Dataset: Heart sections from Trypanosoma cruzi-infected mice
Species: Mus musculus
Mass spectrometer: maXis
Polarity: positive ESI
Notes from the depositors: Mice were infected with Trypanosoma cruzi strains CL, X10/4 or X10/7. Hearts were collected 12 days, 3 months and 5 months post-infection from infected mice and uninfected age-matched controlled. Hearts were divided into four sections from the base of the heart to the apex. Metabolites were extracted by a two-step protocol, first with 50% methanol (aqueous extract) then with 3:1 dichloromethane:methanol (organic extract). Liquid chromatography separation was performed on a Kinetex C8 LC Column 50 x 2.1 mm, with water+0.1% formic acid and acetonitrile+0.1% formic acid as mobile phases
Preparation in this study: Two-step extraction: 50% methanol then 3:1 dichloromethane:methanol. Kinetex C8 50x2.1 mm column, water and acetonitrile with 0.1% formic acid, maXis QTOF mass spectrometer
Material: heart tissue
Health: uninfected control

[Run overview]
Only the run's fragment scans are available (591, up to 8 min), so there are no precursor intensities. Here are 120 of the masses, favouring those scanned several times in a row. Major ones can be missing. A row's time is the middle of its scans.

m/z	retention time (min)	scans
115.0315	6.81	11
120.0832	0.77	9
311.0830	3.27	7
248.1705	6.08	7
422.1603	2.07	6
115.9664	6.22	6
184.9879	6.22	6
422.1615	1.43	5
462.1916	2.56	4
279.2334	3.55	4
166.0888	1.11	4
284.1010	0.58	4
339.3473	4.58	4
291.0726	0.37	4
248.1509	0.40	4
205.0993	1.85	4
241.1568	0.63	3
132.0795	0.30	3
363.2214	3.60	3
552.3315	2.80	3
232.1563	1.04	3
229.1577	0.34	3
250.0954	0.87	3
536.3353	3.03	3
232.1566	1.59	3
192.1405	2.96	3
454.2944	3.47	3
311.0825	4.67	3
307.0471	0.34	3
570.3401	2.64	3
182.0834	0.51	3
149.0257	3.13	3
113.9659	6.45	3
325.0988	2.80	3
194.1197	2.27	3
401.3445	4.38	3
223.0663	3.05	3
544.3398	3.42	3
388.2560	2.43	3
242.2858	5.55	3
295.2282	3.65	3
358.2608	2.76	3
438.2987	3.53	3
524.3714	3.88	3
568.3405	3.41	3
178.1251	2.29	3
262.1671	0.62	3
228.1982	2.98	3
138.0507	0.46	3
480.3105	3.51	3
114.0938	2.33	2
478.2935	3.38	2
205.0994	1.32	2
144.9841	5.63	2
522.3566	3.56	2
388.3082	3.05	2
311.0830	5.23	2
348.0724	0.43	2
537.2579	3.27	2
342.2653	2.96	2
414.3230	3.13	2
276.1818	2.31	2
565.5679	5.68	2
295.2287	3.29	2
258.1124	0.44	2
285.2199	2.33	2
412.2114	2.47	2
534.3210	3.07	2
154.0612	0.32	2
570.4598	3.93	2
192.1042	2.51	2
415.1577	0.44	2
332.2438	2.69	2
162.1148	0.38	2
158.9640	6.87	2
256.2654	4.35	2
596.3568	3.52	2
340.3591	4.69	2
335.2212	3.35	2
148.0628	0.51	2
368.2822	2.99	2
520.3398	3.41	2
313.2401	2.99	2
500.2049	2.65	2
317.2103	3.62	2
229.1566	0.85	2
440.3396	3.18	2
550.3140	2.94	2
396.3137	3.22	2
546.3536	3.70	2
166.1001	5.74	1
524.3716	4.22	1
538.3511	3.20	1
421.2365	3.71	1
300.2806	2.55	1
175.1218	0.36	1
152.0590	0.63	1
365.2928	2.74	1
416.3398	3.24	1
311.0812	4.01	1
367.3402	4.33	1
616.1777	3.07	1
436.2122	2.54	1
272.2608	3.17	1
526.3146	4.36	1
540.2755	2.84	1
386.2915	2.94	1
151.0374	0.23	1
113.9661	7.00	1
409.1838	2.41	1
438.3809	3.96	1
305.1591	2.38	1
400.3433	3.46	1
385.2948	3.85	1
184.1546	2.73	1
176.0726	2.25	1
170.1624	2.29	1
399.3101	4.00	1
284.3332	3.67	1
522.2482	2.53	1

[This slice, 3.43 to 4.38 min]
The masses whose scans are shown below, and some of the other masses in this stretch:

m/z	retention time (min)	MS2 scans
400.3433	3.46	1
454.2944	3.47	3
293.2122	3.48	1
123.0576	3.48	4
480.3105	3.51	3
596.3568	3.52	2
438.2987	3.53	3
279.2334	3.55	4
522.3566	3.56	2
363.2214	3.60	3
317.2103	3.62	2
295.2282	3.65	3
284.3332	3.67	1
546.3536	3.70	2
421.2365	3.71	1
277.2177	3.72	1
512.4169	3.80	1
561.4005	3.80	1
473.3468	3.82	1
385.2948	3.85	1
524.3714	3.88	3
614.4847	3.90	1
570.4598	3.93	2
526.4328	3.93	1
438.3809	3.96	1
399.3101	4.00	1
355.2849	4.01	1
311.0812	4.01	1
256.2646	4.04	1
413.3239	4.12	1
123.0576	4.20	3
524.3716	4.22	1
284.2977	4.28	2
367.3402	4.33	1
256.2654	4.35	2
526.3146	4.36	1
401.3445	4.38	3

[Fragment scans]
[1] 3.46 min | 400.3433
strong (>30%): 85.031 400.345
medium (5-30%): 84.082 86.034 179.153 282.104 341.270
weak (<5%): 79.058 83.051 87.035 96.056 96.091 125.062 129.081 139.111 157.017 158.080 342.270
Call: Ion formula C23H46NO4+; adduct and structure open. Some main peaks are unassigned, so the spectrum may be mixed.

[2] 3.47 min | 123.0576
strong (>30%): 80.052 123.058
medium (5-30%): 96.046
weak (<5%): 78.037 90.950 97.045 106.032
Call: Tentative composition C4H12O2P+. Possibly formed in the source.

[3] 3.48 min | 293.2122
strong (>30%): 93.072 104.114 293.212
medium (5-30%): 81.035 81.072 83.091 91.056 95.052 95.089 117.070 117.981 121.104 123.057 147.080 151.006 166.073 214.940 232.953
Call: Ion formula C18H29O3+; adduct and structure open. This scan alone may not settle the call. Some main peaks are unassigned, so the spectrum may be mixed.

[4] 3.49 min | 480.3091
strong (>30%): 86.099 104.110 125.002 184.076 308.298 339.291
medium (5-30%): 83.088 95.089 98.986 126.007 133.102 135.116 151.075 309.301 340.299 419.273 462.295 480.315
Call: Ion formula C23H47NO7P+; adduct and structure open.
Peak assignments: 462.295: C23H45NO6P+ (H2O lost); 339.291: C21H39O3+ (C2H8NO4P lost); 308.298: C20H38NO+ (C3H9O6P lost); 184.076: C12H10NO+; 151.075: C9H11O2+; 135.116: C10H15+; 133.102: C10H13+

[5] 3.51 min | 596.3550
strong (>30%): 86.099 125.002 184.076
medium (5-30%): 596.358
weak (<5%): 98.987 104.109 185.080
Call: Likely the lipid PC 20:1;O2 (C28H54NO10P, [M+H]+).
Peak assignments: 596.358: precursor; 184.076: C12H10NO+

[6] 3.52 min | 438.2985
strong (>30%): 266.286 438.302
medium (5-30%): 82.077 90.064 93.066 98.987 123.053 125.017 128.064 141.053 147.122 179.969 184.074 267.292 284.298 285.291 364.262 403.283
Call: Tentative composition C23H45KNO4+. Another ion of the same compound would help confirm this.
Peak assignments: 438.302: precursor; 364.262: C20H39KNO2+ (C3H6O2 lost); 284.298: C18H38NO+ (C5H7KO3 lost); 266.286: C18H36N+ (C5H9KO4 lost)

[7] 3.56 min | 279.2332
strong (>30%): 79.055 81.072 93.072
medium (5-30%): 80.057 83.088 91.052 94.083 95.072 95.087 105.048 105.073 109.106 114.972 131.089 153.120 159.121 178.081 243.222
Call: Ion formula C18H31O2+; adduct and structure open. This scan alone may not settle the call. Some main peaks are unassigned, so the spectrum may be mixed.

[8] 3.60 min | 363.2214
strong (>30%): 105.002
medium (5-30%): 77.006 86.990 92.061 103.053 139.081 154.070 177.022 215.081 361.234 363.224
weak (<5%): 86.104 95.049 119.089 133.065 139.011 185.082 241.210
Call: Likely formula C18H34O5S ([M+H]+, ion C18H35O5S+). Likely class: Carboxylic acids and derivatives. This scan alone may not settle the call.
Peak assignments: 363.224: precursor; 185.082: C9H13O4+; 177.022: C6H9O4S+ (C12H26O lost); 133.065: C9H9O+; 119.089: C6H15S+; 105.002: C3H5O2S+; 103.053: C8H7+; 95.049: C6H7O+; 86.990: C3H3OS+; 77.006: C2H5OS+

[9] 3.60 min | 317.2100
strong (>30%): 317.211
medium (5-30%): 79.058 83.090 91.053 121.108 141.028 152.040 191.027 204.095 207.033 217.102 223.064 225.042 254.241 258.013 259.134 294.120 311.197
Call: Tentative composition C20H29O3+. This scan alone may not settle the call.

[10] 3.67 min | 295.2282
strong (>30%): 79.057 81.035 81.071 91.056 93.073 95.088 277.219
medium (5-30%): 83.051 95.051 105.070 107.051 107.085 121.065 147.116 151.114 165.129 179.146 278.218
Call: Ion formula C18H31O3+; adduct and structure open. Some main peaks are unassigned, so the spectrum may be mixed.

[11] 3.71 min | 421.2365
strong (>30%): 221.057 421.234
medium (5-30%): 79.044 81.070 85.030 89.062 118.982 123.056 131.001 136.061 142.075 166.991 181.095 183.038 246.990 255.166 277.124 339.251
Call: Low-mass fragments fit 85.030 C4H5O2+, 81.070 C6H9+.

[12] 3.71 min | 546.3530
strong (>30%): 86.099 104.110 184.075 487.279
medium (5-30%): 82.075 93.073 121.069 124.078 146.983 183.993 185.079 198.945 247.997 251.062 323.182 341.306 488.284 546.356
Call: Likely the lipid LPC 18:0 (C26H54NO7P, [M+Na]+).
Peak assignments: 546.356: precursor; 487.279: C23H45NaO7P+ (C3H9N lost); 341.306: C21H41O3+

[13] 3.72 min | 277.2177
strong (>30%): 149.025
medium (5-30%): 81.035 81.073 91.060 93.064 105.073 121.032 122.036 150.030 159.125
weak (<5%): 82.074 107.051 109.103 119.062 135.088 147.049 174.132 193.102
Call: Ion formula C18H29O2+; adduct and structure open. This scan alone may not settle the call. Some main peaks are unassigned, so the spectrum may be mixed.

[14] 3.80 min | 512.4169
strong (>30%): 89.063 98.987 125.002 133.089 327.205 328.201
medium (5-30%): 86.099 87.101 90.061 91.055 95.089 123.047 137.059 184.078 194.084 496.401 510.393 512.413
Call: Tentative composition C26H58NO8+. Some main peaks are unassigned, so the spectrum may be mixed.

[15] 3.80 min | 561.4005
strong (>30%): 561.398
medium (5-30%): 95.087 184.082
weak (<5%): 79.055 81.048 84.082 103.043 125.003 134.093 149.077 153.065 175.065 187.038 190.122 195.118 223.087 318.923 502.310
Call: Low-mass fragments fit 95.087 C7H11+, 84.082 C5H10N+, 79.055 C6H7+. Commonly read as 84.082 (lysine or pipecolate immonium), though other structures fit.

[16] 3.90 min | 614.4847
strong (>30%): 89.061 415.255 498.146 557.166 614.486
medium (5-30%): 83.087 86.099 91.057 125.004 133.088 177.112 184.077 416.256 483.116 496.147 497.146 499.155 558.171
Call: Tentative composition C31H68NO10+. Some main peaks are unassigned, so the spectrum may be mixed.

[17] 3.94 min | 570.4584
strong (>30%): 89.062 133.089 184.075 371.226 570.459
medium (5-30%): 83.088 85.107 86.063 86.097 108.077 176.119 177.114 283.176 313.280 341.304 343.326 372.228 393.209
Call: Low-mass fragments fit 86.097 C5H12N+.

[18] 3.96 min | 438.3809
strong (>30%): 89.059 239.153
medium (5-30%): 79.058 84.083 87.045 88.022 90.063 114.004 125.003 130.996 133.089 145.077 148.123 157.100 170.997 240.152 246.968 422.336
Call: Ion formula C23H52NO6+; adduct and structure open. This scan alone may not settle the call.

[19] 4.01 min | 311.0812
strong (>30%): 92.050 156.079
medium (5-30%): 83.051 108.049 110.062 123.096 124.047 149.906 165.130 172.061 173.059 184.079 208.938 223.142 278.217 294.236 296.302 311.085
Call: Tentatively Sulfadimethoxine, COc1cc(NS(=O)(=O)c2ccc(N)cc2)nc(OC)n1 (C12H14N4O4S, [M+H]+).
Chance of each structure for C12H14N4O4S [M+H]+: Sulfadimethoxine, COc1cc(NS(=O)(=O)c2ccc(N)cc2)nc(OC)n1, p=0.58; sulphamoprine, COc1cc(OC)nc(NS(=O)(=O)c2ccc(N)cc2)n1, p=0.10; Sulfadoxine, COc1ncnc(NS(=O)(=O)c2ccc(N)cc2)c1OC, p=0.07; something else, p=0.25
Peak assignments: 184.079: C9H14NOS+ (C3HN3O3 lost); 172.061: C7H10NO4+ (C5H5N3S lost); 108.049: C3H10NOS+; 92.050: C6H6N+; 83.051: C5H7O+

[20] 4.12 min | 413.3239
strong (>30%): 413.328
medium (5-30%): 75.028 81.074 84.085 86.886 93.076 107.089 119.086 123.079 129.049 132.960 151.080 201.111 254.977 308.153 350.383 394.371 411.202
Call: Tentative composition C22H46NaO5+. Another ion of the same compound would help confirm this.

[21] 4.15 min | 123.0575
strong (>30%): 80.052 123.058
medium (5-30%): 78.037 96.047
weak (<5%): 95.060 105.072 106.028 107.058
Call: Precursor loses HCN to 96.047, HNCO to 80.052, CH3NO to 78.037.

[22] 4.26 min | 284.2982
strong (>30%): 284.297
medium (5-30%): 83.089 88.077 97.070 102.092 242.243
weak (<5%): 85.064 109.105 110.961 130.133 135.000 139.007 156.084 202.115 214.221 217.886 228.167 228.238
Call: Ion formula C18H38NO+; adduct and structure open. This scan alone may not settle the call.

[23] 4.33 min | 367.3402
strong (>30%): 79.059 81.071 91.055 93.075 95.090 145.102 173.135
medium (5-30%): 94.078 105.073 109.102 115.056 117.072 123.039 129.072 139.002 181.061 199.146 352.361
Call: Ion formula C27H43+; adduct and structure open. This scan alone may not settle the call. Some main peaks are unassigned, so the spectrum may be mixed.

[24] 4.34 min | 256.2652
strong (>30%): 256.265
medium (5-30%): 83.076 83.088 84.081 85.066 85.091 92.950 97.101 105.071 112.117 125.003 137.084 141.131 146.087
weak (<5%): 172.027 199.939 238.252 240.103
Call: Ion formula C16H34NO+; adduct and structure open. This scan alone may not settle the call.

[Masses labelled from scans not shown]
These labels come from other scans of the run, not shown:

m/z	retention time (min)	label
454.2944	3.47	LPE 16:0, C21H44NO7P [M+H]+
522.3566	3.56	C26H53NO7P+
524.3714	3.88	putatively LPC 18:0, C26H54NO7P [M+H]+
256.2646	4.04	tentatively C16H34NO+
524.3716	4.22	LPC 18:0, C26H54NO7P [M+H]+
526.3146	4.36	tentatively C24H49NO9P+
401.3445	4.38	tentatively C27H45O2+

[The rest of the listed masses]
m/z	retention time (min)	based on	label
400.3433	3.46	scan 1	probably C23H46NO4+ (the spectrum may be mixed)
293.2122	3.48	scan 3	probably C18H29O3+ (the spectrum may be mixed)
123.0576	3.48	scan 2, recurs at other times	tentatively C4H12O2P+ (perhaps background, or a peak's tail)
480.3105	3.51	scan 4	C23H47NO7P+
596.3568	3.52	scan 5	likely PC 20:1;O2, C28H54NO10P [M+H]+
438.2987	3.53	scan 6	tentatively C23H45KNO4+
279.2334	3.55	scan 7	probably C18H31O2+ (the spectrum may be mixed)
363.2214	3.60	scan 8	probably C18H34O5S [M+H]+
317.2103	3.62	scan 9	tentatively C20H29O3+
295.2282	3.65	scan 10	probably C18H31O3+ (the spectrum may be mixed)
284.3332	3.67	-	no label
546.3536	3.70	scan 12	likely LPC 18:0, C26H54NO7P [M+Na]+
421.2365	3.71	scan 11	no label
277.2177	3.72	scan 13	probably C18H29O2+ (the spectrum may be mixed)
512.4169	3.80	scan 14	tentatively C26H58NO8+ (the spectrum may be mixed)
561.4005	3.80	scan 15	no label
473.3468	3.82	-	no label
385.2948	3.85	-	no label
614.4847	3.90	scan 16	tentatively C31H68NO10+ (the spectrum may be mixed)
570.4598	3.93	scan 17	no label
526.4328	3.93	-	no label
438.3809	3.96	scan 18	probably C23H52NO6+
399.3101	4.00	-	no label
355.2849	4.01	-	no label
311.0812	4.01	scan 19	tentatively Sulfadimethoxine, C12H14N4O4S [M+H]+, often an added standard
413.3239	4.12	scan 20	tentatively C22H46NaO5+
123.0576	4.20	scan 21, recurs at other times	no label (perhaps background, or a peak's tail)
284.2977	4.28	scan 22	probably C18H38NO+
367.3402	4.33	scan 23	probably C27H43+ (the spectrum may be mixed)
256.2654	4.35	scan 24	probably C16H34NO+